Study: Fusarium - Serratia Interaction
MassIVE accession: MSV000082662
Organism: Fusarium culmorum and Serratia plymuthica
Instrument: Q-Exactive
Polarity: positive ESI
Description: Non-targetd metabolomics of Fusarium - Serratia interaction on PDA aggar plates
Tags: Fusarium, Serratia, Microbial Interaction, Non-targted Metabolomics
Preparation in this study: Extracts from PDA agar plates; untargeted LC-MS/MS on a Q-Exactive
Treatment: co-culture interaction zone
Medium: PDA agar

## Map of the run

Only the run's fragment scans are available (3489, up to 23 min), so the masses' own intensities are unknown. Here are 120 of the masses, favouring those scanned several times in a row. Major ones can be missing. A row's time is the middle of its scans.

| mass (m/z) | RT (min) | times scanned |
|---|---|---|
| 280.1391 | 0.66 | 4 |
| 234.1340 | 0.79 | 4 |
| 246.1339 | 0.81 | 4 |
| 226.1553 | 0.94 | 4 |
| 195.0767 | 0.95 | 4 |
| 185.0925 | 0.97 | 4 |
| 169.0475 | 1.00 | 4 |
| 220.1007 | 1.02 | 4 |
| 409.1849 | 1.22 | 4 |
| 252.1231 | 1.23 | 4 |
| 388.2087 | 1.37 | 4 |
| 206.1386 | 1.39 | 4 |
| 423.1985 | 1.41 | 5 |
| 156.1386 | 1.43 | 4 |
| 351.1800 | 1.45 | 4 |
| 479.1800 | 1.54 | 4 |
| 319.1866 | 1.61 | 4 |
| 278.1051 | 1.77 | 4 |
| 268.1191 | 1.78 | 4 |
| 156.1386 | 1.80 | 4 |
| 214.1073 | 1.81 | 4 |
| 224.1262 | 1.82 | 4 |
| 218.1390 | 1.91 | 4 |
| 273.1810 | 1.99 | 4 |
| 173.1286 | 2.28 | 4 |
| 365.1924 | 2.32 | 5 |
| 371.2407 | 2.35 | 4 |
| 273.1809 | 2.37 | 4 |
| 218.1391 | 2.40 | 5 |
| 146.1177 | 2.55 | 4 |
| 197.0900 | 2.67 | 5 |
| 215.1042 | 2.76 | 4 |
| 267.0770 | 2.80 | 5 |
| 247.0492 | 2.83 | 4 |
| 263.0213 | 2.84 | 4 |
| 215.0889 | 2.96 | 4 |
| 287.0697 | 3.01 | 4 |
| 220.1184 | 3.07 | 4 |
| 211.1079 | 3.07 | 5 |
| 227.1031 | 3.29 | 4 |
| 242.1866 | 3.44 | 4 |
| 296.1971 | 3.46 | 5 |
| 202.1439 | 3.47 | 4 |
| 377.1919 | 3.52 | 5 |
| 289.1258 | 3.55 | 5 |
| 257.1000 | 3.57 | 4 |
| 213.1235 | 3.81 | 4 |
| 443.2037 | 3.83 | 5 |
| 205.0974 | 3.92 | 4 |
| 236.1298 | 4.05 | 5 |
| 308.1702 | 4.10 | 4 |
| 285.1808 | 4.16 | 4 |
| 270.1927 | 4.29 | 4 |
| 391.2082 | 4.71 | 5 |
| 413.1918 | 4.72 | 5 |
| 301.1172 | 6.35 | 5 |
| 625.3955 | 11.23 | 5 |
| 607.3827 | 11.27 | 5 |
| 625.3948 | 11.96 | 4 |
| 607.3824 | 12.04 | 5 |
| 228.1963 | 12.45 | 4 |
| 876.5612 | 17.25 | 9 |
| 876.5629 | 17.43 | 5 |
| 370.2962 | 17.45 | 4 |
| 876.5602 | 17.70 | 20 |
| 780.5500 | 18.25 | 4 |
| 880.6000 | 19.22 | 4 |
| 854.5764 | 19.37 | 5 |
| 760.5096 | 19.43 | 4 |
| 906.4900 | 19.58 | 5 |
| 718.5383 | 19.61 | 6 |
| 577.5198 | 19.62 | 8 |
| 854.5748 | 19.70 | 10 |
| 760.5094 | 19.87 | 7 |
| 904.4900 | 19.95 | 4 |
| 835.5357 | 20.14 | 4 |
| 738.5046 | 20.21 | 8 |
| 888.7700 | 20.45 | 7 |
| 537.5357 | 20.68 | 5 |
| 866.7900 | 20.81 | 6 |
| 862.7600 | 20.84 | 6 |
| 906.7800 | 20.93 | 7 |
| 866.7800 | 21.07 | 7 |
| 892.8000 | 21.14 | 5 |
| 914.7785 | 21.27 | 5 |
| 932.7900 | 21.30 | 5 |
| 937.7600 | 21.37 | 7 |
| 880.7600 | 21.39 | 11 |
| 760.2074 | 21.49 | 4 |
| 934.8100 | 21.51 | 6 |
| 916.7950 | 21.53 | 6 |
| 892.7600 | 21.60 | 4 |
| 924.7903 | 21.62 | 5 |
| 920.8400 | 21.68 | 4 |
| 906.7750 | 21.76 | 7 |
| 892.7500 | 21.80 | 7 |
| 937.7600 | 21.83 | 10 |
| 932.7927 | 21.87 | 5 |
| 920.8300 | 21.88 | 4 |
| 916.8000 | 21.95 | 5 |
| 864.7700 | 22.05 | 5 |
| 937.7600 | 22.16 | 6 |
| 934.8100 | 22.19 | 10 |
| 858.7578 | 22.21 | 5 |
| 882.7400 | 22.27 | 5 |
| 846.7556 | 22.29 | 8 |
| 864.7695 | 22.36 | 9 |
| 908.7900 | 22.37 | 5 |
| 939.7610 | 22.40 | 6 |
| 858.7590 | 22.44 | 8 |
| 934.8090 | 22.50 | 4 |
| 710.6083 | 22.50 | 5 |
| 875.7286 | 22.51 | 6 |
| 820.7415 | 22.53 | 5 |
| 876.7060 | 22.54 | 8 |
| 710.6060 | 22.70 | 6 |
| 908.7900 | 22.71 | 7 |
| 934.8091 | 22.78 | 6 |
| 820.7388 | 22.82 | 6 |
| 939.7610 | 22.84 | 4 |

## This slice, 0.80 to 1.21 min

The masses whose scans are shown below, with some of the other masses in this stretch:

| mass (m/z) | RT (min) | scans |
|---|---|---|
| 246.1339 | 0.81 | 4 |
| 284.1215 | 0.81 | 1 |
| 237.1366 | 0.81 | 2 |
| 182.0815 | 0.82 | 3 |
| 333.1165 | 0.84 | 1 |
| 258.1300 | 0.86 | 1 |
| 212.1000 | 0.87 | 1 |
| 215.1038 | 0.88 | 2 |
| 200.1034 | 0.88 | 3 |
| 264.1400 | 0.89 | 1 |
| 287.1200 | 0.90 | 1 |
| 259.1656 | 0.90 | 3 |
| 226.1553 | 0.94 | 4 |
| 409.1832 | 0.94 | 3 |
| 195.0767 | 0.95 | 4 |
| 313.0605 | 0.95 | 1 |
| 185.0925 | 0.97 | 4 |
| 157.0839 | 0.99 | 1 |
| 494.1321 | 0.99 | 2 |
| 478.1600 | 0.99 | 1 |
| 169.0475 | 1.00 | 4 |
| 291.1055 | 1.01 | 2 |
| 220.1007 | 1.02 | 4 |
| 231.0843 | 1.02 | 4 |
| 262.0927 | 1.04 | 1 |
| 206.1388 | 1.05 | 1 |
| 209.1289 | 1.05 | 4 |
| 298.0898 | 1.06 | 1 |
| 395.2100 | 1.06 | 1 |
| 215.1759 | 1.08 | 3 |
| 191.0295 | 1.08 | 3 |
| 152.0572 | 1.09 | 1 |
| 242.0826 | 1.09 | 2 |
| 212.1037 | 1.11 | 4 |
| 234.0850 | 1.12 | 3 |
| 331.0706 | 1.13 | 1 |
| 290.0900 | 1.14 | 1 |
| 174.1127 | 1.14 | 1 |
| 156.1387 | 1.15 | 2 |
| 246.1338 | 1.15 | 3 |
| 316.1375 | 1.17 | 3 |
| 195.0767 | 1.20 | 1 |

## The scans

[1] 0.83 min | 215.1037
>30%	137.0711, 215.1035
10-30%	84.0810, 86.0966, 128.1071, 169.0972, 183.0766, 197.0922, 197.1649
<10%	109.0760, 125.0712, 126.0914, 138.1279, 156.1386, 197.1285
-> C9H15N2O4+; most likely C9H14N2O4 as [M+H]+. No structure assigned.
Fragment ions:
- 84.0810 = C5H10N+
- 86.0966 = C5H12N+
- 109.0760 = C6H9N2+
- 125.0712 = C6H9N2O+
- 126.0914 = C7H12NO+
- 128.1071 = C7H14NO+
- 137.0711 = C7H9N2O+
- 169.0972 = C8H13N2O2+
- 183.0766 = C8H11N2O3+
- 197.0922 = C9H13N2O3+
- 215.1035 = precursor

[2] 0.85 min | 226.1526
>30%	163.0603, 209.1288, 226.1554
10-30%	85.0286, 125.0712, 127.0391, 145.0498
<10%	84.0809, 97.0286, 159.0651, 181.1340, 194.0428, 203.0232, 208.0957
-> Small ions: 84.0809 C5H10N+.

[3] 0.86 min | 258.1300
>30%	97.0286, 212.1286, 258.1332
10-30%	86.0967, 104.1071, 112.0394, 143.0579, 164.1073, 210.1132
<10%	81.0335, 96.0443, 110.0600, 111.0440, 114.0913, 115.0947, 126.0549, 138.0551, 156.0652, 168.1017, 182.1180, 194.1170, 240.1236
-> Small ions: 104.1071 C5H14NO+, 86.0967 C5H12N+. Often a marker: 104.1071 (choline), 86.0967 (leucine or isoleucine immonium); isomers are possible.

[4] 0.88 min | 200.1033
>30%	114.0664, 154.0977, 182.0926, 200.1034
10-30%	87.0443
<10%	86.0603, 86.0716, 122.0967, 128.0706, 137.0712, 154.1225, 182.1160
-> C8H14N3O3+; most likely C8H13N3O3 as [M+H]+. No structure assigned. Class: Carboxylic acids and derivatives.
Structure candidates for C8H13N3O3 [M+H]+, most likely first:
- 0.41 4-(2-imino-3-methyl-5-oxoimidazolidin-1-yl)butanoic acid, CN1CC(=O)N(CCCC(=O)O)C1=N
- 0.05 CN1CC(=O)NC1=NCCCC(=O)O (in silico)
- 0.54 something else
Fragment ions:
- 86.0603 = C4H8NO+
- 86.0716 = C3H8N3+
- 87.0443 = C4H7O2+
- 114.0664 = C4H8N3O+
- 128.0706 = C6H10NO2+
- 137.0712 = C7H9N2O+
- 154.0977 = C7H12N3O+
- 182.0926 = C8H12N3O2+
- 200.1034 = precursor

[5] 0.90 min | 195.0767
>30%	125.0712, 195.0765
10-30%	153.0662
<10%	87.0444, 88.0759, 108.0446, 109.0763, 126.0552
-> Composition C9H11N2O3+; not identified further.
Fragment ions:
- 87.0444 = C4H7O2+
- 108.0446 = C6H6NO+
- 109.0763 = C6H9N2+
- 125.0712 = C6H9N2O+
- 126.0552 = C6H8NO2+
- 153.0662 = C7H9N2O2+
- 195.0765 = precursor

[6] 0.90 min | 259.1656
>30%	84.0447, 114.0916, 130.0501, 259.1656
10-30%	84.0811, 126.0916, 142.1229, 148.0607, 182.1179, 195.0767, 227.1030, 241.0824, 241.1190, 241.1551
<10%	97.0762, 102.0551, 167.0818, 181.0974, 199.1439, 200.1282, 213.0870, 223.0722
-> C12H23N2O4+; most likely C12H22N2O4 as [M+H]+. No structure assigned.
Fragment ions:
- 84.0447 = C4H6NO+
- 84.0811 = C5H10N+
- 97.0762 = C5H9N2+
- 102.0551 = C4H8NO2+
- 114.0916 = C6H12NO+
- 126.0916 = C7H12NO+
- 130.0501 = C5H8NO3+
- 142.1229 = C8H16NO+
- 148.0607 = C5H10NO4+
- 181.0974 = C9H13N2O2+
- 182.1179 = C10H16NO2+
- 199.1439 = C10H19N2O2+
- 200.1282 = C10H18NO3+
- 241.1551 = C12H21N2O3+
- 259.1656 = precursor

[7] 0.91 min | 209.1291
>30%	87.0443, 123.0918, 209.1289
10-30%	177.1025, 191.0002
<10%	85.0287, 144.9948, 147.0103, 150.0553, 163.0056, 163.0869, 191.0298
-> Composition C11H17N2O2+; not identified further.
Structure candidates for C11H17N2O2 [M]+, most likely first:
- 0.13 CC(=O)OCC[n+]1ccc(N(C)C)cc1 (in silico)
- 0.03 CN(C)c1cc[n+](CCCC(=O)O)cc1 (in silico)
- 0.84 something else
Fragment ions:
- 85.0287 = C4H5O2+
- 87.0443 = C4H7O2+
- 123.0918 = C7H11N2+
- 150.0553 = C8H8NO2+
- 163.0869 = C9H11N2O+
- 177.1025 = C10H13N2O+
- 209.1289 = precursor

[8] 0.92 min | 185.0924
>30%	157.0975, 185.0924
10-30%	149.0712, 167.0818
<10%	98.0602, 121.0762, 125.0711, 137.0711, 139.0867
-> Composition C8H13N2O3+; not identified further.
Fragment ions:
- 98.0602 = C5H8NO+
- 121.0762 = C7H9N2+
- 125.0711 = C6H9N2O+
- 137.0711 = C7H9N2O+
- 139.0867 = C7H11N2O+
- 149.0712 = C8H9N2O+
- 157.0975 = C7H13N2O2+
- 167.0818 = C8H11N2O2+
- 185.0924 = precursor

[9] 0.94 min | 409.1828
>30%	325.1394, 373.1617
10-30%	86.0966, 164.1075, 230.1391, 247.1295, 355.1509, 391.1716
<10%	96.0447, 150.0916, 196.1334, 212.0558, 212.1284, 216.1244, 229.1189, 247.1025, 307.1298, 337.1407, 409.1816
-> C16H29N2O10+; most likely C16H28N2O10 as [M+H]+. No structure assigned. Class: Carboxylic acids and derivatives.
Structure candidates for C16H28N2O10 [M+H]+, most likely first:
- 0.24 N-(1-deoxyfructos-1-yl)-isoleucyl-aspartate, CCC(C)C(NCC1(O)OCC(O)C(O)C1O)C(=O)NC(CC(=O)O)C(=O)O
- 0.04 CC(C)CC(NCC(=O)C(O)C(O)C(O)CO)C(=O)NC(CC(=O)O)C(=O)O (in silico)
- 0.72 something else
Fragment ions:
- 86.0966 = C5H12N+
- 96.0447 = C5H6NO+
- 150.0916 = C9H12NO+
- 164.1075 = C10H14NO+
- 196.1334 = C11H18NO2+
- 212.0558 = C9H10NO5+
- 212.1284 = C11H18NO3+
- 216.1244 = C10H18NO4+
- 229.1189 = C10H17N2O4+
- 230.1391 = C11H20NO4+
- 247.1295 = C10H19N2O5+
- 307.1298 = C15H19N2O5+
- 325.1394 = C15H21N2O6+
- 337.1407 = C16H21N2O6+
- 355.1509 = C16H23N2O7+
- 373.1617 = C16H25N2O8+
- 391.1716 = C16H27N2O9+
- 409.1816 = precursor

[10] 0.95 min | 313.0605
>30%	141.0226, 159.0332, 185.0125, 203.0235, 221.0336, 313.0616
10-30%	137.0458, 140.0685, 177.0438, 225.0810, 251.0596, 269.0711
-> Likely calcium adduct ion: CaC12H17O7+.

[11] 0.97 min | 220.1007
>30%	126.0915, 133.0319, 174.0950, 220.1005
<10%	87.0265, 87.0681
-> C9H18NO3S+; most likely C9H17NO3S as [M+H]+. No structure assigned. Class: Carboxylic acids and derivatives.
Structure candidates for C9H17NO3S [M+H]+, most likely first:
- 0.17 CSCCC(NC(C)C(C)=O)C(=O)O (in silico)
- 0.05 4-methylsulfanyl-2-(2-oxobutylamino)butanoic acid, CCC(=O)CNC(CCSC)C(=O)O
- 0.78 something else
Fragment ions:
- 87.0265 = C4H7S+
- 126.0915 = C7H12NO+
- 133.0319 = C5H9O2S+
- 174.0950 = C8H16NOS+
- 220.1005 = precursor

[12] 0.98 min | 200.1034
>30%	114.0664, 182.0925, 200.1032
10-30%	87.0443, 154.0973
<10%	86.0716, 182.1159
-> C8H14N3O3+; most likely C8H13N3O3 as [M+H]+. No structure assigned.
Structure candidates for C8H13N3O3 [M+H]+, most likely first:
- 0.41 4-(2-imino-3-methyl-5-oxoimidazolidin-1-yl)butanoic acid, CN1CC(=O)N(CCCC(=O)O)C1=N
- 0.05 CN1CC(=O)NC1=NCCCC(=O)O (in silico)
- 0.54 something else
Fragment ions:
- 86.0716 = C3H8N3+
- 87.0443 = C4H7O2+
- 114.0664 = C4H8N3O+
- 154.0973 = C7H12N3O+
- 182.0925 = C8H12N3O2+
- 200.1032 = precursor

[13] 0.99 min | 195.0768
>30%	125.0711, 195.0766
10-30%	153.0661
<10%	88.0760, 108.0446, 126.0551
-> Composition C9H11N2O3+; not identified further.
Fragment ions:
- 108.0446 = C6H6NO+
- 125.0711 = C6H9N2O+
- 126.0551 = C6H8NO2+
- 153.0661 = C7H9N2O2+
- 195.0766 = precursor

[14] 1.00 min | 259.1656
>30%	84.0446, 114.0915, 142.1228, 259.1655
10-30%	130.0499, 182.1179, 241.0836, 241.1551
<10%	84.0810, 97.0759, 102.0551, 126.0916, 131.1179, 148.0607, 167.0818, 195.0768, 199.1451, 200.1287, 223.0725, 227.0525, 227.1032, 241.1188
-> C12H23N2O4+; most likely C12H22N2O4 as [M+H]+. No structure assigned.
Fragment ions:
- 84.0446 = C4H6NO+
- 84.0810 = C5H10N+
- 97.0759 = C5H9N2+
- 102.0551 = C4H8NO2+
- 114.0915 = C6H12NO+
- 126.0916 = C7H12NO+
- 130.0499 = C5H8NO3+
- 131.1179 = C6H15N2O+
- 142.1228 = C8H16NO+
- 148.0607 = C5H10NO4+
- 182.1179 = C10H16NO2+
- 199.1451 = C10H19N2O2+
- 200.1287 = C10H18NO3+
- 241.1551 = C12H21N2O3+
- 259.1655 = precursor

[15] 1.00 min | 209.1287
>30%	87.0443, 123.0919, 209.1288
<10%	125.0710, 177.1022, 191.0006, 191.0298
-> Composition C11H17N2O2+; not identified further.
Fragment ions:
- 87.0443 = C4H7O2+
- 123.0919 = C7H11N2+
- 125.0710 = C6H9N2O+
- 177.1022 = C10H13N2O+
- 209.1288 = precursor

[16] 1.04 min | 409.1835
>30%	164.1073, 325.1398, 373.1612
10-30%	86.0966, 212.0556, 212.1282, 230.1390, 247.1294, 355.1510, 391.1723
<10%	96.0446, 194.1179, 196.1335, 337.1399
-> C16H29N2O10+; most likely C16H28N2O10 as [M+H]+. No structure assigned.
Structure candidates for C16H28N2O10 [M+H]+, most likely first:
- 0.24 N-(1-deoxyfructos-1-yl)-isoleucyl-aspartate, CCC(C)C(NCC1(O)OCC(O)C(O)C1O)C(=O)NC(CC(=O)O)C(=O)O
- 0.04 CC(C)CC(NCC(=O)C(O)C(O)C(O)CO)C(=O)NC(CC(=O)O)C(=O)O (in silico)
- 0.72 something else
Fragment ions:
- 86.0966 = C5H12N+
- 96.0446 = C5H6NO+
- 164.1073 = C10H14NO+
- 194.1179 = C11H16NO2+
- 196.1335 = C11H18NO2+
- 212.0556 = C9H10NO5+
- 212.1282 = C11H18NO3+
- 230.1390 = C11H20NO4+
- 247.1294 = C10H19N2O5+
- 325.1398 = C15H21N2O6+
- 337.1399 = C16H21N2O6+
- 355.1510 = C16H23N2O7+
- 373.1612 = C16H25N2O8+
- 391.1723 = C16H27N2O9+

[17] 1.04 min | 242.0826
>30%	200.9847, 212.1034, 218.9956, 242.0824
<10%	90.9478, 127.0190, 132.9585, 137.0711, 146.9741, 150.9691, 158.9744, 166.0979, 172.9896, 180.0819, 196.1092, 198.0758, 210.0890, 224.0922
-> Appears at about the same time as scan 11, and the two masses fit one molecule, C9H17NO3S, as [M+H]+ there and [M+Na]+ here. So this ion is probably C9H17NNaO3S+.

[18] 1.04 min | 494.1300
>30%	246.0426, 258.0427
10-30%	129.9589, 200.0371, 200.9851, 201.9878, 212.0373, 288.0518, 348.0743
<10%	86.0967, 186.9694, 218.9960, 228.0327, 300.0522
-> Precursor loses C6H10O4 to 348.0743. Small ions: 86.0967 C5H12N+.

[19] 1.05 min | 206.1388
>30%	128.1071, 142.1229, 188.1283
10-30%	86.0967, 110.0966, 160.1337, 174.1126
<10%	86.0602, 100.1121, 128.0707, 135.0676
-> C9H20NO4+; most likely C9H19NO4 as [M+H]+. No structure assigned. Class: Carboxylic acids and derivatives.
Structure candidates for C9H19NO4 [M+H]+, most likely first:
- 0.24 CC(C)CC(NC(C)C(O)O)C(=O)O
- 0.76 something else
Fragment ions:
- 86.0602 = C4H8NO+
- 86.0967 = C5H12N+
- 100.1121 = C6H14N+
- 110.0966 = C7H12N+
- 128.0707 = C6H10NO2+
- 128.1071 = C7H14NO+
- 142.1229 = C8H16NO+
- 160.1337 = C8H18NO2+
- 174.1126 = C8H16NO3+
- 188.1283 = C9H18NO3+

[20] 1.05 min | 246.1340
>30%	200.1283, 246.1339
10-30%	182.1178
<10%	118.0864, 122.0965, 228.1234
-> C11H20NO5+; most likely C11H19NO5 as [M+H]+. No structure assigned.
Fragment ions:
- 118.0864 = C5H12NO2+
- 122.0965 = C8H12N+
- 182.1178 = C10H16NO2+
- 200.1283 = C10H18NO3+
- 228.1234 = C11H18NO4+
- 246.1339 = precursor

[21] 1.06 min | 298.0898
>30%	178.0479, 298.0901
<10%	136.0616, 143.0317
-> Ranked ion formulas (unconfirmed): C11H17NNaO7+ 0.77. Top candidate: [M+Na]+ of C11H17NO7. If C11H17NNaO7+: fragments: 178.0479 C7H9NNaO3+, 143.0317 C4H8NaO4+, 136.0616 C4H10NO4+.

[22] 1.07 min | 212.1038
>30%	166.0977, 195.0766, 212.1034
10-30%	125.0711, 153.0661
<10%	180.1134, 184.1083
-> Composition C9H14N3O3+; not identified further. Class: Carboxylic acids and derivatives.
Fragment ions:
- 125.0711 = C6H9N2O+
- 153.0661 = C7H9N2O2+
- 166.0977 = C8H12N3O+
- 184.1083 = C8H14N3O2+
- 195.0766 = C9H11N2O3+
- 212.1034 = precursor

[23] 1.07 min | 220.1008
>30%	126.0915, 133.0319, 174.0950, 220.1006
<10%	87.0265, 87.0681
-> C9H18NO3S+; most likely C9H17NO3S as [M+H]+. No structure assigned.
Structure candidates for C9H17NO3S [M+H]+, most likely first:
- 0.17 CSCCC(NC(C)C(C)=O)C(=O)O (in silico)
- 0.05 4-methylsulfanyl-2-(2-oxobutylamino)butanoic acid, CCC(=O)CNC(CCSC)C(=O)O
- 0.78 something else
Fragment ions:
- 87.0265 = C4H7S+
- 126.0915 = C7H12NO+
- 133.0319 = C5H9O2S+
- 174.0950 = C8H16NOS+
- 220.1006 = precursor

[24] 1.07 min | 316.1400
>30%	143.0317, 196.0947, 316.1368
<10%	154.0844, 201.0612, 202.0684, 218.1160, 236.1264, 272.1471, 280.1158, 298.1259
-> C12H23NNaO7+; most likely C12H23NO7 as [M+Na]+. No structure assigned. Class: Carboxylic acids and derivatives.
Structure candidates for C12H23NO7 [M+Na]+, most likely first:
- 0.13 CCC(C)C(NC(C=O)C(O)C(O)C(O)CO)C(=O)O (in silico)
- 0.13 CC(C)CC(NC(C=O)C(O)C(O)C(O)CO)C(=O)O
- 0.03 CC(C)CC(NC1OC(CO)C(O)C(O)C1O)C(=O)O
- 0.71 something else
Fragment ions:
- 143.0317 = C4H8NaO4+
- 154.0844 = C6H13NNaO2+
- 196.0947 = C8H15NNaO3+
- 202.0684 = C6H13NNaO5+
- 236.1264 = C11H19NNaO3+
- 272.1471 = C11H23NNaO5+
- 298.1259 = C12H21NNaO6+
- 316.1368 = precursor

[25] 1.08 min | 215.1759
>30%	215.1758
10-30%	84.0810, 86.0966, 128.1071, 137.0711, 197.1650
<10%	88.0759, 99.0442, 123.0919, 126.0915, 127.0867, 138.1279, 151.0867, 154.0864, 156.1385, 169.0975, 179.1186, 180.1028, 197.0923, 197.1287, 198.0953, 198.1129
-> C11H23N2O2+; most likely C11H22N2O2 as [M+H]+. No structure assigned. Class: Carboxylic acids and derivatives.
Structure candidates for C11H22N2O2 [M+H]+, most likely first:
- 0.09 CCCC(=O)NCCCCCNC(C)=O (in silico)
- 0.03 CC(=O)NCCCCCNC(C)C(C)=O (in silico)
- 0.88 something else
Fragment ions:
- 84.0810 = C5H10N+
- 86.0966 = C5H12N+
- 88.0759 = C4H10NO+
- 99.0442 = C5H7O2+
- 126.0915 = C7H12NO+
- 127.0867 = C6H11N2O+
- 128.1071 = C7H14NO+
- 138.1279 = C9H16N+
- 156.1385 = C9H18NO+
- 197.1650 = C11H21N2O+
- 215.1758 = precursor

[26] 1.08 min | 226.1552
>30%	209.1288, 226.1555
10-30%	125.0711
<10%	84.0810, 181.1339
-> C11H20N3O2+; most likely C11H19N3O2 as [M+H]+. No structure assigned.
Structure candidates for C11H19N3O2 [M+H]+, most likely first:
- 0.40 NCCCCC1NC(=O)C2CCCN2C1=O
- 0.60 something else
Fragment ions:
- 84.0810 = C5H10N+
- 125.0711 = C6H9N2O+
- 181.1339 = C10H17N2O+
- 209.1288 = C11H17N2O2+
- 226.1555 = precursor

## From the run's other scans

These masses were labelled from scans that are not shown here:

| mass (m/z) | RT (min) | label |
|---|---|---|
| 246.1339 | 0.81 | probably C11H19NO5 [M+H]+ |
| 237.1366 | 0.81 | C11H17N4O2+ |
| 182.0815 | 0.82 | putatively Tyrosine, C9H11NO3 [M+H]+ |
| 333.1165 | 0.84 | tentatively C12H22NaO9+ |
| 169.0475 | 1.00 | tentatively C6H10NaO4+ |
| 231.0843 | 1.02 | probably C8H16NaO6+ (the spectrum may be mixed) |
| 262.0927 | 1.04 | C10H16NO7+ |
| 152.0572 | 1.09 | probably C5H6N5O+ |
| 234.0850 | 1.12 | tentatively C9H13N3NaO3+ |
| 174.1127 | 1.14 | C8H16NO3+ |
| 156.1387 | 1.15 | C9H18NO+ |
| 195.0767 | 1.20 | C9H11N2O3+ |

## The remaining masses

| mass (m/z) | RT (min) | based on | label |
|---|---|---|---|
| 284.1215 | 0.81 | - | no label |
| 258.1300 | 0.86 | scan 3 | no label |
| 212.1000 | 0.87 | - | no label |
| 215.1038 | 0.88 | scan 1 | probably C9H14N2O4 [M+H]+ |
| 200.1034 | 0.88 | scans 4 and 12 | probably C8H13N3O3 [M+H]+ |
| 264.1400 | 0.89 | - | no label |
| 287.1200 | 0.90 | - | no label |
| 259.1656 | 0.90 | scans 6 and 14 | probably C12H22N2O4 [M+H]+ |
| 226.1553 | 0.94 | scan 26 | probably C11H19N3O2 [M+H]+ |
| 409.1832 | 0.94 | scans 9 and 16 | probably C16H28N2O10 [M+H]+ |
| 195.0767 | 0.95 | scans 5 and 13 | C9H11N2O3+ |
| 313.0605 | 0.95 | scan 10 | probably a calcium adduct ion |
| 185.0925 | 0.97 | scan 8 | C8H13N2O3+ |
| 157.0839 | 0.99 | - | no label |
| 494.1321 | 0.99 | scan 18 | no label |
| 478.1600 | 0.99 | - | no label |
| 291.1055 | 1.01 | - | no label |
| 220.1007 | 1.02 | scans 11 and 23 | probably C9H17NO3S [M+H]+ |
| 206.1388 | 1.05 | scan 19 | probably C9H19NO4 [M+H]+ |
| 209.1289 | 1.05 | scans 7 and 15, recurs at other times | C11H17N2O2+ (perhaps background, or a peak's tail) |
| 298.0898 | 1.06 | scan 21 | no label |
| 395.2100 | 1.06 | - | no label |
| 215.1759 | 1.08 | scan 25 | probably C11H22N2O2 [M+H]+ |
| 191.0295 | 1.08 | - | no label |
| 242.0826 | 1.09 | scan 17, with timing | probably [M+Na]+ of the molecule that gives 220.1007 (C9H17NO3S) |
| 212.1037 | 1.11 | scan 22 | C9H14N3O3+ |
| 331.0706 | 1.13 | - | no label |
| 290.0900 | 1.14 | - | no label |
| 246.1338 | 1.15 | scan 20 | probably C11H19NO5 [M+H]+ |
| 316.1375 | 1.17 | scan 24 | probably C12H23NO7 [M+Na]+ |

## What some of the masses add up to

- At 1.02 min, 2 masses probably come from one molecule, C9H17NO3S: 220.1007 [M+H]+ and 242.0826 [M+Na]+.